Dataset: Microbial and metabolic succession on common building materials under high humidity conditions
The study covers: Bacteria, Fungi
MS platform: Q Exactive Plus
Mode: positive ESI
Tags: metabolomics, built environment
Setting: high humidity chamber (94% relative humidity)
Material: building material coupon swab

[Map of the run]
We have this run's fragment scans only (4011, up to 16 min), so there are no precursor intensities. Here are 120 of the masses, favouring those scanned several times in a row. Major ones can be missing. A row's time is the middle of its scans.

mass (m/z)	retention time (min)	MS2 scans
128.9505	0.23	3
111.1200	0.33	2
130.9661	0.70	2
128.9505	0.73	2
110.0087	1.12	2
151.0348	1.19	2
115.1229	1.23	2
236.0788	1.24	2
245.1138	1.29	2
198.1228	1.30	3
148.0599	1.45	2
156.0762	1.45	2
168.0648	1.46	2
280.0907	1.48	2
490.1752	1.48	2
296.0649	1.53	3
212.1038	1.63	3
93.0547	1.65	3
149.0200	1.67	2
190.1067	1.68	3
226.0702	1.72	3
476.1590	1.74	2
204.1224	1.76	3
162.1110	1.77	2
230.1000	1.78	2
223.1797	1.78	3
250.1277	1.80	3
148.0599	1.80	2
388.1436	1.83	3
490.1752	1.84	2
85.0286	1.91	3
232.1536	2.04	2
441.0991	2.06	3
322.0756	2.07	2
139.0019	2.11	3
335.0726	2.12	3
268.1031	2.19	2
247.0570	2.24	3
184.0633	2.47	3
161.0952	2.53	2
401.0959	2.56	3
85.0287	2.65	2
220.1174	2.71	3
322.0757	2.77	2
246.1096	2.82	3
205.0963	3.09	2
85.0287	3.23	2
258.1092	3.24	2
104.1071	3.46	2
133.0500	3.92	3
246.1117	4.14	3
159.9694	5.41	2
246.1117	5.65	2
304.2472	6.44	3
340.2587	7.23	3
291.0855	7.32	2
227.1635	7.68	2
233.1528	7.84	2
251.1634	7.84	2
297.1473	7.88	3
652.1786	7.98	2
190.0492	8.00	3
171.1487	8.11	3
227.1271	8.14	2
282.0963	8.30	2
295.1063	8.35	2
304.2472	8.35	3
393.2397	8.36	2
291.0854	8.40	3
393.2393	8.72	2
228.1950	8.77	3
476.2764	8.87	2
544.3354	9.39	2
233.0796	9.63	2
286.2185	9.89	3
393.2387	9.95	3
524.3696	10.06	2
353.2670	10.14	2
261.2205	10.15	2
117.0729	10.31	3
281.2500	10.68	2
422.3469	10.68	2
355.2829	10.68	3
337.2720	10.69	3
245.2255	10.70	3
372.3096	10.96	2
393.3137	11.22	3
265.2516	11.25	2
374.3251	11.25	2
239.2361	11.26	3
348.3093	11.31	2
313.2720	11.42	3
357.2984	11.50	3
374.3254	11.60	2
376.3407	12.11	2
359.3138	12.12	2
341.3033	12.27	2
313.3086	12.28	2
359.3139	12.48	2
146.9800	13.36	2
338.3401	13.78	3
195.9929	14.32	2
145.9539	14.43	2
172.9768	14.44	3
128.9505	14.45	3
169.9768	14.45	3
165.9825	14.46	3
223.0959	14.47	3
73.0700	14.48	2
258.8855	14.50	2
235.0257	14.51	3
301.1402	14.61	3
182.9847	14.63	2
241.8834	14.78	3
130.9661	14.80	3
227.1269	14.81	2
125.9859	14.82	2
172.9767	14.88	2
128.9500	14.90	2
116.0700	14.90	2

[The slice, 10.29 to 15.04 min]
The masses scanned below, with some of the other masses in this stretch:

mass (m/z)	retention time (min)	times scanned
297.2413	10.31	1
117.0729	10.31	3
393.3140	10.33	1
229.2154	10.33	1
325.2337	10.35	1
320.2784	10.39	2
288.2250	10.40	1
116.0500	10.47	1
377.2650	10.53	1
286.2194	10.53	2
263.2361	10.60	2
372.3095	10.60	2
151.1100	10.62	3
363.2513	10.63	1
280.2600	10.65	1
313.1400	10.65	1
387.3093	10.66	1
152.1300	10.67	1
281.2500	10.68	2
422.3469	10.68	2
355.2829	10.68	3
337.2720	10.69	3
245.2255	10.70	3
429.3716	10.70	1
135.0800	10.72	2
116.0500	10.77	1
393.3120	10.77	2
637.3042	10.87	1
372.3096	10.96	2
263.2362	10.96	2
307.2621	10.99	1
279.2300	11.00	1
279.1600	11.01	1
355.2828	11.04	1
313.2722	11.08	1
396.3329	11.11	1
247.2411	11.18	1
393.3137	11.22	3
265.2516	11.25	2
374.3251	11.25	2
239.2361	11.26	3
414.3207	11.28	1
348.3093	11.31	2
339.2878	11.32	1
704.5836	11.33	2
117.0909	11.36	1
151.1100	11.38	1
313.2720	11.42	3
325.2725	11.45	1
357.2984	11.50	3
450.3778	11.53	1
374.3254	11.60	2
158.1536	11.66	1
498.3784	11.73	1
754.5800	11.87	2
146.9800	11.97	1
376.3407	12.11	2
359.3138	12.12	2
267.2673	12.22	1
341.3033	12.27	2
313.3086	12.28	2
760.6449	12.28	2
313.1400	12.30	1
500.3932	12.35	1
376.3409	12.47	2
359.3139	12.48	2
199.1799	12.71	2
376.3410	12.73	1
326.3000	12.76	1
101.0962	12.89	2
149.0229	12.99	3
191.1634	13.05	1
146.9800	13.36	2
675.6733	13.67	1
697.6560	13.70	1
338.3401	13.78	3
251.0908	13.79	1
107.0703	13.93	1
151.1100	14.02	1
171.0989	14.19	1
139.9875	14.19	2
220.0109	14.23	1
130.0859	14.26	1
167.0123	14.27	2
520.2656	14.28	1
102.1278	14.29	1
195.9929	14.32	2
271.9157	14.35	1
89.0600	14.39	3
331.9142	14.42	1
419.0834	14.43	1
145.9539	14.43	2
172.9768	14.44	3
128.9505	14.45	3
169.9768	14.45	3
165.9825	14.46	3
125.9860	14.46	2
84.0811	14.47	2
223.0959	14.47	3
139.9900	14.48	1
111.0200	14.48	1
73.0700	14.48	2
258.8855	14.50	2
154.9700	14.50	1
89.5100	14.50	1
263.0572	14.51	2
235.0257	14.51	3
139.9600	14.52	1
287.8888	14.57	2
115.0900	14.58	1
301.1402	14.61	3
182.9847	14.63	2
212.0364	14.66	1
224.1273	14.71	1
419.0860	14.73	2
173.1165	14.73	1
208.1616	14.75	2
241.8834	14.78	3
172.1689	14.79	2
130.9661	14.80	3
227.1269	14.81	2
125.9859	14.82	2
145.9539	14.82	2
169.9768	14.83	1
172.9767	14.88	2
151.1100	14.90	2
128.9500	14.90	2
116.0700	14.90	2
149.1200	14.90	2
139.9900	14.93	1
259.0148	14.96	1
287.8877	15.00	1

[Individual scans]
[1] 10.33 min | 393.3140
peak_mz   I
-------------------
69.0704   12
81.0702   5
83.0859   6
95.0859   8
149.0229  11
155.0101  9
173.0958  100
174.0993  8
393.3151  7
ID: C28H41O+; most likely C28H40O as [M+H]+. No structure assigned.
Peaks:
m/z 69.0704 C5H9+
m/z 81.0702 C6H9+
m/z 83.0859 C6H11+
m/z 95.0859 C7H11+
m/z 173.0958 C12H13O+
m/z 393.3151 C28H41O+ (precursor)

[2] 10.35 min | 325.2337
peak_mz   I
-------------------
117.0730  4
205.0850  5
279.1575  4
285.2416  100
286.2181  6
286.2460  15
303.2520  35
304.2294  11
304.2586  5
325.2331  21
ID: Likely the lipid MG 14:0 (C17H34O4, [M+Na]+). Another ion of the same compound would help confirm this.
Peaks:
m/z 285.2416 C17H33O3+ loss of HNaO
m/z 325.2331 C17H34NaO4+ (precursor)

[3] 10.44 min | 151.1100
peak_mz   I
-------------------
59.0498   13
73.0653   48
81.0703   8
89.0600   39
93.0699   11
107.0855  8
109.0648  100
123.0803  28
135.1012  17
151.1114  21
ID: C10H15O+; most likely C10H14O as [M+H]+. No structure assigned.
Peaks:
m/z 59.0498 C3H7O+ loss of C7H8
m/z 73.0653 C4H9O+ loss of C6H6
m/z 81.0703 C6H9+ loss of C4H6O
m/z 93.0699 C7H9+ loss of C3H6O
m/z 107.0855 C8H11+ loss of C2H4O
m/z 109.0648 C7H9O+ loss of C3H6
m/z 123.0803 C8H11O+ loss of C2H4
m/z 151.1114 C10H15O+ (precursor)
Chance of each structure for C10H14O [M+H]+:
2-Methyl-5-(prop-1-en-2-yl)cyclohex-3-enone, C=C(C)C1C=CC(C)C(=O)C1, p=43%
1s-(-)-Verbenone, CC1=CC(=O)C2CC1C2(C)C, p=9%
Carvone, C=C(C)C1CC=C(C)C(=O)C1, p=4%
something else, p=44%

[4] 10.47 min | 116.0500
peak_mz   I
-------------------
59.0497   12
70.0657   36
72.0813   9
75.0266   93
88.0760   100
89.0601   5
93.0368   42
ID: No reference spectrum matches. No confident formula.

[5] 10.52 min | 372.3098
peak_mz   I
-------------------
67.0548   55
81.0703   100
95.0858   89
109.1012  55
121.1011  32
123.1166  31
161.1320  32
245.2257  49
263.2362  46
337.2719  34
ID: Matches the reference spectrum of MG 18:2: C21H38O4, ion [M+NH4]+. Compound class: monoacylglycerol.
Peaks:
m/z 81.0703 C6H9+
m/z 95.0858 C7H11+
m/z 109.1012 C8H13+
m/z 121.1011 C9H13+
m/z 123.1166 C9H15+
m/z 161.1320 C12H17+
m/z 245.2257 C18H29+
m/z 263.2362 C18H31O+

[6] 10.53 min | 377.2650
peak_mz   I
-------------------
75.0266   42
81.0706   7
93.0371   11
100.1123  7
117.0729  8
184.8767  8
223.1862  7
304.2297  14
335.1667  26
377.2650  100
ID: Appears at about the same time as scan 5, and the two masses fit one molecule, C21H38O4, as [M+NH4]+ there and [M+Na]+ here. The ion is then C21H38NaO4+.

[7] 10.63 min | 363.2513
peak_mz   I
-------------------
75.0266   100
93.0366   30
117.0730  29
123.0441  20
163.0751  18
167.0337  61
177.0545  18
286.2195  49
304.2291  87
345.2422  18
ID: The ion is C22H35O4+. This scan alone may not settle the call. Some main peaks are unassigned, so the spectrum may be mixed.

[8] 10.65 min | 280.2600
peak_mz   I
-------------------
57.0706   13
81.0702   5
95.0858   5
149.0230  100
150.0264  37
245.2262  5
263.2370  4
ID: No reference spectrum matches. No confident formula. Small ions: 57.0706 C4H9+.

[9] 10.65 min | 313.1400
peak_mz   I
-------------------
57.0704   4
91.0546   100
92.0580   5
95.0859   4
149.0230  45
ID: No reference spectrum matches. Ranked ion formulas (unconfirmed): C17H22NaO4+, score 0.20; C14H21N2O6+, score 0.09. Small ions: 91.0546 C7H7+. Possible markers: 91.0546 (benzyl or tropylium).

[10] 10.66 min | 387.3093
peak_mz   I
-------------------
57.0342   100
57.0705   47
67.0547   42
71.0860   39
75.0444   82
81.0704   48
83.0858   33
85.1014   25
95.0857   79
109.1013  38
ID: C22H43O5+; most likely C22H42O5 as [M+H]+. No structure assigned.
Peaks:
m/z 57.0342 C3H5O+
m/z 57.0705 C4H9+
m/z 67.0547 C5H7+
m/z 71.0860 C5H11+
m/z 75.0444 C3H7O2+
m/z 81.0704 C6H9+
m/z 83.0858 C6H11+
m/z 85.1014 C6H13+
m/z 95.0857 C7H11+
m/z 109.1013 C8H13+

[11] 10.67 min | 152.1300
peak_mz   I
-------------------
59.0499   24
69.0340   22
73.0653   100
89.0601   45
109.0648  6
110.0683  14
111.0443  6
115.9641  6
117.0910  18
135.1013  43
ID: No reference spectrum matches. No confident formula.

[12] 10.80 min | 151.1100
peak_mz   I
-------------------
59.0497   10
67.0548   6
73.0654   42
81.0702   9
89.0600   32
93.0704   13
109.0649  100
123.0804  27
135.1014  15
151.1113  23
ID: C10H15O+; most likely C10H14O as [M+H]+. No structure assigned.
Peaks:
m/z 59.0497 C3H7O+ loss of C7H8
m/z 67.0548 C5H7+ loss of C5H8O
m/z 73.0654 C4H9O+ loss of C6H6
m/z 81.0702 C6H9+ loss of C4H6O
m/z 93.0704 C7H9+ loss of C3H6O
m/z 109.0649 C7H9O+ loss of C3H6
m/z 123.0804 C8H11O+ loss of C2H4
m/z 151.1113 C10H15O+ (precursor)
Chance of each structure for C10H14O [M+H]+:
2-Methyl-5-(prop-1-en-2-yl)cyclohex-3-enone, C=C(C)C1C=CC(C)C(=O)C1, p=43%
1s-(-)-Verbenone, CC1=CC(=O)C2CC1C2(C)C, p=9%
Carvone, C=C(C)C1CC=C(C)C(=O)C1, p=4%
something else, p=44%

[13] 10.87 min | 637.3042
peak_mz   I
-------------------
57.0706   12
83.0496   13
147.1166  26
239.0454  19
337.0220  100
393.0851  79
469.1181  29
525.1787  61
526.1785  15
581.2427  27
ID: C33H51O8P2+; most likely C33H50O8P2 as [M+H]+. No structure assigned.
Peaks:
m/z 57.0706 C4H9+
m/z 83.0496 C5H7O+
m/z 147.1166 C11H15+
m/z 239.0454 C4H17O7P2+
m/z 393.0851 C15H23O8P2+
m/z 469.1181 C21H27O8P2+
m/z 525.1787 C25H35O8P2+
m/z 581.2427 C29H43O8P2+ loss of C4H8
Chance of each structure for C33H50O8P2 [M+H]+:
CC(C)(C)c1ccc(OP2(=O)OCC3(CO2)COP(=O)(Oc2ccc(C(C)(C)C)cc2C(C)(C)C)OC3)c(C(C)(C)C)c1, p=48%
something else, p=52%

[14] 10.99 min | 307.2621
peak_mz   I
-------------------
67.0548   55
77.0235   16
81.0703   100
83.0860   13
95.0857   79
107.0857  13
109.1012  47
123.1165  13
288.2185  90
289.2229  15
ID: Tentatively the lipid FA 20:3 (C20H34O2, [M+H]+).
Peaks:
m/z 67.0548 C5H7+
m/z 81.0703 C6H9+
m/z 83.0860 C6H11+
m/z 95.0857 C7H11+
m/z 107.0857 C8H11+
m/z 109.1012 C8H13+
m/z 123.1165 C9H15+

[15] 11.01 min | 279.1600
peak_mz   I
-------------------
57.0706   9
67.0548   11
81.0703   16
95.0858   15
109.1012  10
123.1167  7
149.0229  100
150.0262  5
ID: C16H23O4+; most likely C16H22O4 as [M+H]+. No structure assigned. Likely class: Benzene and substituted derivatives.
Peaks:
m/z 57.0706 C4H9+
m/z 67.0548 C5H7+
m/z 81.0703 C6H9+
m/z 95.0858 C7H11+
m/z 109.1012 C8H13+
m/z 123.1167 C9H15+
m/z 149.0229 C8H5O3+

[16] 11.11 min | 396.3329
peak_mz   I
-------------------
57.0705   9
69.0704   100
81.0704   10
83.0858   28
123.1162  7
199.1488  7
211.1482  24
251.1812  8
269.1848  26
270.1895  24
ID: Best ion formula, uncertain: C28H43O+. What was isolated is the M+1 isotope of that ion.

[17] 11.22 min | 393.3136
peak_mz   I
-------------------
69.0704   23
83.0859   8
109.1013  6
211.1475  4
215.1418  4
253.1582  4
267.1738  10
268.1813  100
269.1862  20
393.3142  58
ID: [M+H]+ of C28H40O; best candidate, uncertain: Ergosta-4,6,8(14),22-tetraen-3-one, CC(C)C(C)C=CC(C)C1CCC2=C3C=CC4=CC(=O)CCC4(C)C3CCC21C.
Peaks:
m/z 69.0704 C5H9+
m/z 83.0859 C6H11+
m/z 109.1013 C8H13+
m/z 211.1475 C16H19+
m/z 253.1582 C18H21O+
m/z 267.1738 C19H23O+
m/z 268.1813 C19H24O+•
m/z 393.3142 C28H41O+ (precursor)
Chance of each structure for C28H40O [M+H]+:
Ergosta-4,6,8(14),22-tetraen-3-one, CC(C)C(C)C=CC(C)C1CCC2=C3C=CC4=CC(=O)CCC4(C)C3CCC21C, p=67%
something else, p=33%

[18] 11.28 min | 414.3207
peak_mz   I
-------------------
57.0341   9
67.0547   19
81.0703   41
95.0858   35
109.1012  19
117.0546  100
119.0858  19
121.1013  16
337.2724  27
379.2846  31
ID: Best ion formula, uncertain: C23H44NO5+.
Peaks:
m/z 57.0341 C3H5O+
m/z 67.0547 C5H7+
m/z 81.0703 C6H9+
m/z 95.0858 C7H11+
m/z 109.1012 C8H13+
m/z 117.0546 C5H9O3+
m/z 119.0858 C9H11+
m/z 121.1013 C9H13+
m/z 337.2724 C21H37O3+ loss of C2H7NO2
m/z 379.2846 C23H39O4+ loss of H2O + NH3

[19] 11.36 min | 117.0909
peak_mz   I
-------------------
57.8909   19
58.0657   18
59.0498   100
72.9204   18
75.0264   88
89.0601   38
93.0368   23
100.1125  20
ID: The ion is C6H13O2+. This scan alone may not settle the call. Some main peaks are unassigned, so the spectrum may be mixed.

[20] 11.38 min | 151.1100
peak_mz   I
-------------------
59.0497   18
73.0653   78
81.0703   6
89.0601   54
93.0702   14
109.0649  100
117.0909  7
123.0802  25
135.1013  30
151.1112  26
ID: C10H15O+; most likely C10H14O as [M+H]+. No structure assigned.
Peaks:
m/z 59.0497 C3H7O+ loss of C7H8
m/z 73.0653 C4H9O+ loss of C6H6
m/z 81.0703 C6H9+ loss of C4H6O
m/z 93.0702 C7H9+ loss of C3H6O
m/z 109.0649 C7H9O+ loss of C3H6
m/z 123.0802 C8H11O+ loss of C2H4
m/z 151.1112 C10H15O+ (precursor)
Chance of each structure for C10H14O [M+H]+:
2-Methyl-5-(prop-1-en-2-yl)cyclohex-3-enone, C=C(C)C1C=CC(C)C(=O)C1, p=42%
1s-(-)-Verbenone, CC1=CC(=O)C2CC1C2(C)C, p=9%
Carvone, C=C(C)C1CC=C(C)C(=O)C1, p=4%
something else, p=45%

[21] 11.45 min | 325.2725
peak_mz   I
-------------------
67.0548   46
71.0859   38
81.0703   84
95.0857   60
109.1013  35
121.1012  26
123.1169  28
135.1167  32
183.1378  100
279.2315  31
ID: C20H37O3+; most likely C20H36O3 as [M+H]+. No structure assigned.
Peaks:
m/z 67.0548 C5H7+
m/z 71.0859 C5H11+
m/z 81.0703 C6H9+
m/z 95.0857 C7H11+
m/z 109.1013 C8H13+
m/z 121.1012 C9H13+
m/z 123.1169 C9H15+
m/z 135.1167 C10H15+
m/z 183.1378 C11H19O2+
m/z 279.2315 C18H31O2+ loss of C2H6O

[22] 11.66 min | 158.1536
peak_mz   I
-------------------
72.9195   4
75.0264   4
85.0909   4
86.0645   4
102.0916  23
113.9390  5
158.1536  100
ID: C9H20NO+; most likely C9H19NO as [M+H]+. No structure assigned.
Peaks:
m/z 102.0916 C5H12NO+ loss of C4H8
m/z 158.1536 C9H20NO+ (precursor)

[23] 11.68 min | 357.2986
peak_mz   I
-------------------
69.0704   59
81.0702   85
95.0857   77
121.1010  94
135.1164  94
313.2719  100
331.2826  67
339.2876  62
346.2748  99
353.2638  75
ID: The ion is C21H41O4+. Likely class: Glycerolipids.
Peaks:
m/z 69.0704 C5H9+
m/z 81.0702 C6H9+
m/z 95.0857 C7H11+
m/z 121.1010 C9H13+
m/z 135.1164 C10H15+

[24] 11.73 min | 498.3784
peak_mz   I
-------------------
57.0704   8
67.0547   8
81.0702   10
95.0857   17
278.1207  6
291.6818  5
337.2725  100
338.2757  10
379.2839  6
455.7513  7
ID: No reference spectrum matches. Ranked ion formulas (unconfirmed): C28H52NO6+, score 0.57. If C28H52NO6+: peaks explained: 379.2839 C23H39O4+, 337.2725 C21H37O3+, 95.0857 C7H11+, 81.0702 C6H9+, 67.0547 C5H7+, 57.0704 C4H9+.

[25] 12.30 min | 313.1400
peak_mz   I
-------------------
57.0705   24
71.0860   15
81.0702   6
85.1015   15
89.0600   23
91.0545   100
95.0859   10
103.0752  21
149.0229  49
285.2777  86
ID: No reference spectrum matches. No confident formula. Small ions: 95.0859 C7H11+, 91.0545 C7H7+, 89.0600 C4H9O2+, 85.1015 C6H13+, 81.0702 C6H9+, 71.0860 C5H11+, 57.0705 C4H9+. Possible markers: 91.0545 (benzyl or tropylium), 89.0600 (polyethylene glycol unit).

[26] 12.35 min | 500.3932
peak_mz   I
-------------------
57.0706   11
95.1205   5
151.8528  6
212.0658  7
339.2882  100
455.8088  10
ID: Best ion formula, uncertain: C28H54NO6+. Another ion of the same compound would help confirm this.
Peaks:
m/z 57.0706 C4H9+
m/z 339.2882 C21H39O3+

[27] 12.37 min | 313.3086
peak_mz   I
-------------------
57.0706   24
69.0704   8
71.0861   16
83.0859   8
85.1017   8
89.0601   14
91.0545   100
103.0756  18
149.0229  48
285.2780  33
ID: C20H41O2+; most likely C20H40O2 as [M+H]+. No structure assigned.

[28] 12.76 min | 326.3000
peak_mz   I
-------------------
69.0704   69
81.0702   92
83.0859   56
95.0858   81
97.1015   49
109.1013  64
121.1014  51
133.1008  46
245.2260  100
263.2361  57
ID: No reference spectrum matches. No confident formula. Small ions: 121.1014 C9H13+, 109.1013 C8H13+, 97.1015 C7H13+, 95.0858 C7H11+, 83.0859 C6H11+, 81.0702 C6H9+, 69.0704 C5H9+.

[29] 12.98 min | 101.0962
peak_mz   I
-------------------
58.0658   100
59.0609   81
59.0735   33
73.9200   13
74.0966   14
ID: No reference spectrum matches. No confident formula. Small ions: 59.0609 C2H7N2+, 58.0658 C3H8N+.

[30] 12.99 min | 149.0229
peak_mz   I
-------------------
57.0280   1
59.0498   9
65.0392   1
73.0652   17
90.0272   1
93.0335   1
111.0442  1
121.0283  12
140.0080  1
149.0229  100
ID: The ion is C8H5O3+. This scan alone may not settle the call.

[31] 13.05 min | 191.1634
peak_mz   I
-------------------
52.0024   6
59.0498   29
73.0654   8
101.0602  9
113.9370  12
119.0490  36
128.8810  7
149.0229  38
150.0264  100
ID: Best ion formula, uncertain: C10H23O3+. Some main peaks are unassigned, so the spectrum may be mixed.

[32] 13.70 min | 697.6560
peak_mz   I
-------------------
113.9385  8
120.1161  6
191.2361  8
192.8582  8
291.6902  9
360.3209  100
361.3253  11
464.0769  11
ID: The ion is C44H86N2NaO2+. Another ion of the same compound would help confirm this.

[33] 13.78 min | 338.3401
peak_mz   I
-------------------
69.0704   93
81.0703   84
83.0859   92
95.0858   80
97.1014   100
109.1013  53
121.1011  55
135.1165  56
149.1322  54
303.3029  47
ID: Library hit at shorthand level: FA 22:1 amide | C22H43NO | [M+H]+. (fatty acid amide).
Peaks:
m/z 69.0704 C5H9+
m/z 81.0703 C6H9+
m/z 83.0859 C6H11+
m/z 95.0858 C7H11+
m/z 97.1014 C7H13+
m/z 109.1013 C8H13+
m/z 121.1011 C9H13+
m/z 135.1165 C10H15+
m/z 149.1322 C11H17+

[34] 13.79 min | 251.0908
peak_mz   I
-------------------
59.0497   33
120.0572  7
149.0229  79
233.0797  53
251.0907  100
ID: C13H15O5+; most likely C13H14O5 as [M+H]+. No structure assigned.
Peaks:
m/z 59.0497 C3H7O+
m/z 149.0229 C8H5O3+
m/z 233.0797 C13H13O4+ loss of H2O
m/z 251.0907 C13H15O5+ (precursor)
Chance of each structure for C13H14O5 [M+H]+:
Citrinin, CC1=C2C(=COC(C)C2C)C(=O)C(C(=O)O)=C1O, p=34%
O=C(O)CCC(=O)c1ccc2c(c1)OCCCO2, p=6%
something else, p=60%

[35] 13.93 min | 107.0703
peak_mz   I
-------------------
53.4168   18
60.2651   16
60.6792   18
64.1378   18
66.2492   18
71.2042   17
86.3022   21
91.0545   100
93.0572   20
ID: The ion is C4H11O3+. This scan alone may not settle the call. Some main peaks are unassigned, so the spectrum may be mixed.

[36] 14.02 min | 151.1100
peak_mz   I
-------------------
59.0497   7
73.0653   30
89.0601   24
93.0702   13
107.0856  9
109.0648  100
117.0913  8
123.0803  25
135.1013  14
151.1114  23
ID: C10H15O+; most likely C10H14O as [M+H]+. No structure assigned.
Peaks:
m/z 59.0497 C3H7O+ loss of C7H8
m/z 73.0653 C4H9O+ loss of C6H6
m/z 93.0702 C7H9+ loss of C3H6O
m/z 107.0856 C8H11+ loss of C2H4O
m/z 109.0648 C7H9O+ loss of C3H6
m/z 123.0803 C8H11O+ loss of C2H4
m/z 151.1114 C10H15O+ (precursor)
Chance of each structure for C10H14O [M+H]+:
2-Methyl-5-(prop-1-en-2-yl)cyclohex-3-enone, C=C(C)C1C=CC(C)C(=O)C1, p=43%
1s-(-)-Verbenone, CC1=CC(=O)C2CC1C2(C)C, p=9%
Carvone, C=C(C)C1CC=C(C)C(=O)C1, p=4%
something else, p=44%

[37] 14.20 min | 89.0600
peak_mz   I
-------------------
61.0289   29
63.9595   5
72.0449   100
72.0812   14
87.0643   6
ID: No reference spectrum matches. No confident formula. Mass differences fit C2H4 to 61.0289. Small ions: 61.0289 C2H5O2+.

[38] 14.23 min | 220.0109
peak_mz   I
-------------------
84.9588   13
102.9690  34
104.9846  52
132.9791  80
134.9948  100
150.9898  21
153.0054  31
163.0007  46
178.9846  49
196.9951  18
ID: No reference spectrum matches. Ranked ion formulas (unconfirmed): C5H7N3O5P+, score 0.73. The first would be C5H6N3O5P as [M+H]+. If C5H7N3O5P+: peaks explained: 178.9846 C3H4N2O5P+, 153.0054 C2H6N2O4P+, 150.9898 C2H4N2O4P+, 134.9948 C2H4N2O3P+, 132.9791 C2H2N2O3P+.

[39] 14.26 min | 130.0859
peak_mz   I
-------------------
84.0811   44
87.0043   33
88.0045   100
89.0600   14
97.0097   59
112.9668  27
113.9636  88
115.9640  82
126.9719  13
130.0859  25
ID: Best ion formula, uncertain: C6H12NO2+. This scan alone may not settle the call. Some main peaks are unassigned, so the spectrum may be mixed.

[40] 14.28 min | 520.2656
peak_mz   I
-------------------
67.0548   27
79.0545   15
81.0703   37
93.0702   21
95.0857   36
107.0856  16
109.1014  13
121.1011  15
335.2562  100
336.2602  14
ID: The ion is C24H43NO9P+. Likely class: Glycerophospholipids.
Peaks:
m/z 67.0548 C5H7+
m/z 79.0545 C6H7+
m/z 81.0703 C6H9+
m/z 93.0702 C7H9+
m/z 95.0857 C7H11+
m/z 107.0856 C8H11+
m/z 109.1014 C8H13+
m/z 121.1011 C9H13+

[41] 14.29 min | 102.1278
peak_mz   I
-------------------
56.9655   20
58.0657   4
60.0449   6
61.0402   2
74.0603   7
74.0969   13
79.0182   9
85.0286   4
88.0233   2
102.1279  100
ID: C6H16N+; most likely C6H15N as [M+H]+. No structure assigned.

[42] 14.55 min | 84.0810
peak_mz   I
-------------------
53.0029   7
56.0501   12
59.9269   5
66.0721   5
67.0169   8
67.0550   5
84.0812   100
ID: C5H10N+; most likely C5H9N as [M+H]+. No structure assigned.

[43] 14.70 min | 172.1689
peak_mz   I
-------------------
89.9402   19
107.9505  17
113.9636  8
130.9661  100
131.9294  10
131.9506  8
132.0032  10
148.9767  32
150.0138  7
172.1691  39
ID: Best ion formula, uncertain: C10H22NO+. This spectrum alone may not be enough to confirm it. Some main peaks are unassigned, so the spectrum may be mixed.

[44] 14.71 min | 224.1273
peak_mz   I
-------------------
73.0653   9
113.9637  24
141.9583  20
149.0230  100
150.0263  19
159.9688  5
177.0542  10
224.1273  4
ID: Best ion formula, uncertain: C12H18NO3+. This spectrum alone may not be enough to confirm it. Some main peaks are unassigned, so the spectrum may be mixed.

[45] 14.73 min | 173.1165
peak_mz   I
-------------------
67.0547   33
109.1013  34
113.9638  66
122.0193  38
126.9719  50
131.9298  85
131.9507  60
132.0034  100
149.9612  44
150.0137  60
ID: C9H17O3+; most likely C9H16O3 as [M+H]+. No structure assigned. Some main peaks are unassigned, so the spectrum may be mixed.

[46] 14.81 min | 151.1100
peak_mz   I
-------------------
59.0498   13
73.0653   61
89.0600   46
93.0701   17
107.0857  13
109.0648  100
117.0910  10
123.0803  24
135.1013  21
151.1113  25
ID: C10H15O+; most likely C10H14O as [M+H]+. No structure assigned.
Peaks:
m/z 59.0498 C3H7O+ loss of C7H8
m/z 73.0653 C4H9O+ loss of C6H6
m/z 93.0701 C7H9+ loss of C3H6O
m/z 107.0857 C8H11+ loss of C2H4O
m/z 109.0648 C7H9O+ loss of C3H6
m/z 123.0803 C8H11O+ loss of C2H4
m/z 151.1113 C10H15O+ (precursor)
Chance of each structure for C10H14O [M+H]+:
2-Methyl-5-(prop-1-en-2-yl)cyclohex-3-enone, C=C(C)C1C=CC(C)C(=O)C1, p=43%
1s-(-)-Verbenone, CC1=CC(=O)C2CC1C2(C)C, p=9%
Carvone, C=C(C)C1CC=C(C)C(=O)C1, p=4%
something else, p=44%

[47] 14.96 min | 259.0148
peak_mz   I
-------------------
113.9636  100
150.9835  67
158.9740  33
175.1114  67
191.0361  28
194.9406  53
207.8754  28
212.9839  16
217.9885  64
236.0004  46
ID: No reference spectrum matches. No confident formula.

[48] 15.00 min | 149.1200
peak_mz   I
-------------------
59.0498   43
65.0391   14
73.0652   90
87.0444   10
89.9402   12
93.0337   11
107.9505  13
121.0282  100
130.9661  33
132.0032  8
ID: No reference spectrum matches. No confident formula.

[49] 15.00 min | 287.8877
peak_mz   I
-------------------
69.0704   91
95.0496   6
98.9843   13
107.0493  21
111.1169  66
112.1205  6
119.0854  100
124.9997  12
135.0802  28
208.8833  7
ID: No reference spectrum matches. No confident formula. Small ions: 69.0704 C5H9+.

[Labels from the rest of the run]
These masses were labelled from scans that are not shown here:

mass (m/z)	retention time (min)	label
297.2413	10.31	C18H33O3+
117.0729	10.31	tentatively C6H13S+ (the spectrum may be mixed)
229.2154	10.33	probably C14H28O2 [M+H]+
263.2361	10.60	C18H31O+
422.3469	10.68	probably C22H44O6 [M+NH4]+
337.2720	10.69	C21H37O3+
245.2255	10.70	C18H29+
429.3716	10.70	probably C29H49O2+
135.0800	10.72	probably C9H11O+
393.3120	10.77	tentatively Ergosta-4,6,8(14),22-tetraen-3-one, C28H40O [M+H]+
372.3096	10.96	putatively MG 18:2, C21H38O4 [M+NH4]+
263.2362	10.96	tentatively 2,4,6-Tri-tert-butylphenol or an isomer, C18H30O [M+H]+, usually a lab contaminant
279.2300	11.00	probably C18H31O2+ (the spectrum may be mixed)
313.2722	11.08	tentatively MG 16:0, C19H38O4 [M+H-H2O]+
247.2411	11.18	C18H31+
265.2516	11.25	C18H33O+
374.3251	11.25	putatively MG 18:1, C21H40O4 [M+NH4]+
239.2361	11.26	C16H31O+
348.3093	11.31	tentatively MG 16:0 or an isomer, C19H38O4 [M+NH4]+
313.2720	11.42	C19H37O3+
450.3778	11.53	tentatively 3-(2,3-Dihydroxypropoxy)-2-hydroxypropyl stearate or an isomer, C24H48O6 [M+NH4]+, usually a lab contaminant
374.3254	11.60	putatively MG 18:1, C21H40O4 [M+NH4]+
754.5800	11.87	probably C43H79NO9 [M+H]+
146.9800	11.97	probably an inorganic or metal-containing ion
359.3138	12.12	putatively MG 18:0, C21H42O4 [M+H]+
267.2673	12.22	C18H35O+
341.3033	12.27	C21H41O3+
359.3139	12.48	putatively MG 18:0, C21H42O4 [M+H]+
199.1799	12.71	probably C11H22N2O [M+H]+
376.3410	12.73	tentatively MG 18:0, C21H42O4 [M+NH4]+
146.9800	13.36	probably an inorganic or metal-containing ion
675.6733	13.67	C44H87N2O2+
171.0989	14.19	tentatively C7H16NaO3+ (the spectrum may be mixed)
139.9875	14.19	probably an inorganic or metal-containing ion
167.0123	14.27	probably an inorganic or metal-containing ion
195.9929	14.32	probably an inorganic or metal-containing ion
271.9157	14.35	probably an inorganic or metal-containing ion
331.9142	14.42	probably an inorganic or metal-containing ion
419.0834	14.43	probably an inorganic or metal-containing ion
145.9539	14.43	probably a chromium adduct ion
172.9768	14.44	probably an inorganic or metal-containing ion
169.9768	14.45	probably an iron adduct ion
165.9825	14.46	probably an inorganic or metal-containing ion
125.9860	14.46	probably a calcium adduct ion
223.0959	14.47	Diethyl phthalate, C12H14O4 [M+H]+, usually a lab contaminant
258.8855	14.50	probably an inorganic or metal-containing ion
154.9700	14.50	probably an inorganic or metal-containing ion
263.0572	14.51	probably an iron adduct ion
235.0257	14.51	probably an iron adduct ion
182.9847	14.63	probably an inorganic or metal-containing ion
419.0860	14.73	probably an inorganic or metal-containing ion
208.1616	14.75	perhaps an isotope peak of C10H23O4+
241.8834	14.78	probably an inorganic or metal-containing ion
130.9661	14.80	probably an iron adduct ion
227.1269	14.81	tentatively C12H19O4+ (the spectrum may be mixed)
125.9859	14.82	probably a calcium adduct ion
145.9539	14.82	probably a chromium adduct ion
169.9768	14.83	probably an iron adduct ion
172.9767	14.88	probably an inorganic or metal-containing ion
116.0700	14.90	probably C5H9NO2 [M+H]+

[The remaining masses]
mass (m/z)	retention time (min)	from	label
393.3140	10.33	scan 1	probably C28H40O [M+H]+
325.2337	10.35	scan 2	likely MG 14:0, C17H34O4 [M+Na]+
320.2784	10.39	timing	probably [M+NH4]+ of the molecule that gives 325.2337 (likely MG 14:0)
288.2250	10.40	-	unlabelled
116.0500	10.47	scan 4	unlabelled
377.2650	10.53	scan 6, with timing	probably [M+Na]+ of the molecule that gives 372.3095 (putatively MG 18:2)
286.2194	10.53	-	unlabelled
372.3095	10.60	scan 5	putatively MG 18:2, C21H38O4 [M+NH4]+
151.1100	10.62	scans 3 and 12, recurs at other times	probably C10H14O [M+H]+ (perhaps background, or a peak's tail)
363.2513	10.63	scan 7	probably C22H35O4+ (the spectrum may be mixed)
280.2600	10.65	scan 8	unlabelled
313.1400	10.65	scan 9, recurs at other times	unlabelled (perhaps background, or a peak's tail)
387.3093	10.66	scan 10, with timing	probably [M+H-H2O]+ of the molecule that gives 422.3469 (C22H44O6)
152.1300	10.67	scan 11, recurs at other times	unlabelled (perhaps background, or a peak's tail)
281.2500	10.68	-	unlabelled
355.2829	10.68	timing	probably [M+H]+ of the molecule that gives 372.3095 (putatively MG 18:2)
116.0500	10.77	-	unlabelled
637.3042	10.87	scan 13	probably C33H50O8P2 [M+H]+
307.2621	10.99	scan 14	tentatively FA 20:3, C20H34O2 [M+H]+
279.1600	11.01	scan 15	probably C16H22O4 [M+H]+
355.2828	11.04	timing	probably [M+H]+ of the molecule that gives 372.3096 (putatively MG 18:2)
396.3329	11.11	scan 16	perhaps an isotope peak of C28H43O+
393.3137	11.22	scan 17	tentatively Ergosta-4,6,8(14),22-tetraen-3-one, C28H40O [M+H]+
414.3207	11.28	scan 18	tentatively C23H44NO5+
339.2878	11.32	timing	probably [M+H-H2O]+ of the molecule that gives 374.3251 (putatively MG 18:1)
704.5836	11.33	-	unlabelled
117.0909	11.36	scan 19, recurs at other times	probably C6H13O2+ (the spectrum may be mixed) (perhaps background, or a peak's tail)
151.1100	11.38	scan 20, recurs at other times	probably C10H14O [M+H]+ (perhaps background, or a peak's tail)
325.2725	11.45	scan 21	probably C20H36O3 [M+H]+
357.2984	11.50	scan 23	C21H41O4+
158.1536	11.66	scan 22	probably C9H19NO [M+H]+
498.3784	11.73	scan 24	unlabelled
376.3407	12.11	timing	probably [M+NH4]+ of the molecule that gives 359.3138 (putatively MG 18:0)
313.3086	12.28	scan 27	probably C20H40O2 [M+H]+
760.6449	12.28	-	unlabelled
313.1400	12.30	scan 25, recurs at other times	unlabelled (perhaps background, or a peak's tail)
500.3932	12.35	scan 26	tentatively C28H54NO6+
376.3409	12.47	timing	probably [M+NH4]+ of the molecule that gives 359.3139 (putatively MG 18:0)
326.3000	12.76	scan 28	unlabelled
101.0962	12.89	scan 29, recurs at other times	unlabelled (perhaps background, or a peak's tail)
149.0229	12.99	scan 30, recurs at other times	probably C8H5O3+ (perhaps background, or a peak's tail)
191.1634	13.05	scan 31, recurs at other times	tentatively C10H23O3+ (the spectrum may be mixed) (perhaps background, or a peak's tail)
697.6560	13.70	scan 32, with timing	probably [2M+Na]+ of the molecule that gives 338.3401 (putatively FA 22:1 amide), usually a lab contaminant
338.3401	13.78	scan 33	putatively FA 22:1 amide, C22H43NO [M+H]+, usually a lab contaminant
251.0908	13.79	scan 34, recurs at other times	probably C13H14O5 [M+H]+ (perhaps background, or a peak's tail)
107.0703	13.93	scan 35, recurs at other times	probably C4H11O3+ (the spectrum may be mixed) (perhaps background, or a peak's tail)
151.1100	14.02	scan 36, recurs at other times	probably C10H14O [M+H]+ (perhaps background, or a peak's tail)
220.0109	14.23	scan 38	unlabelled
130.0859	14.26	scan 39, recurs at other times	tentatively C6H12NO2+ (the spectrum may be mixed) (perhaps background, or a peak's tail)
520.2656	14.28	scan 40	C24H43NO9P+
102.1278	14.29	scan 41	probably C6H15N [M+H]+
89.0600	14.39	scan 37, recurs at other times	unlabelled (perhaps background, or a peak's tail)
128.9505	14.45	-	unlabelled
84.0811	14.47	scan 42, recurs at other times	probably C5H9N [M+H]+ (perhaps background, or a peak's tail)
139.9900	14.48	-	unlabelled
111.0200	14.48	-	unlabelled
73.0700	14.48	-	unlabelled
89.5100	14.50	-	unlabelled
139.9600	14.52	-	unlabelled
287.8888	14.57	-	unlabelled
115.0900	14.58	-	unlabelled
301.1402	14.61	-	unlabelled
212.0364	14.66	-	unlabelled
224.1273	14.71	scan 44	tentatively C12H18NO3+ (the spectrum may be mixed)
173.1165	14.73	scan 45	probably C9H16O3 [M+H]+ (the spectrum may be mixed)
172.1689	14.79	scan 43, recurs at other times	tentatively C10H22NO+ (the spectrum may be mixed) (perhaps background, or a peak's tail)
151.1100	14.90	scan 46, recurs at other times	probably C10H14O [M+H]+ (perhaps background, or a peak's tail)
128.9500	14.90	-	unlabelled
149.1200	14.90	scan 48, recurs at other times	unlabelled (perhaps background, or a peak's tail)
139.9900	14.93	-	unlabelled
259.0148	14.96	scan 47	unlabelled
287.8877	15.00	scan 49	unlabelled

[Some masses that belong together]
- At 10.35 min, 2 masses probably come from one molecule, likely MG 14:0 (C17H34O4): 325.2337 [M+Na]+ and 320.2784 [M+NH4]+.
- At 10.60 min, 3 masses probably come from one molecule, putatively MG 18:2 (C21H38O4): 372.3095 [M+NH4]+, 355.2829 [M+H]+ and 377.2650 [M+Na]+.
- At 10.68 min, 2 masses probably come from one molecule, C22H44O6: 422.3469 [M+NH4]+ and 387.3093 [M+H-H2O]+.
- At 10.96 min, 2 masses probably come from one molecule, putatively MG 18:2 (C21H38O4): 372.3096 [M+NH4]+ and 355.2828 [M+H]+.
- At 11.25 min, 2 masses probably come from one molecule, putatively MG 18:1 (C21H40O4): 374.3251 [M+NH4]+ and 339.2878 [M+H-H2O]+.
- At 12.12 min, 2 masses probably come from one molecule, putatively MG 18:0 (C21H42O4): 359.3138 [M+H]+ and 376.3407 [M+NH4]+.
- At 12.48 min, 2 masses probably come from one molecule, putatively MG 18:0 (C21H42O4): 359.3139 [M+H]+ and 376.3409 [M+NH4]+.
- At 13.78 min, 2 masses probably come from one molecule, putatively FA 22:1 amide (C22H43NO), usually a lab contaminant: 338.3401 [M+H]+ and 697.6560 [2M+Na]+.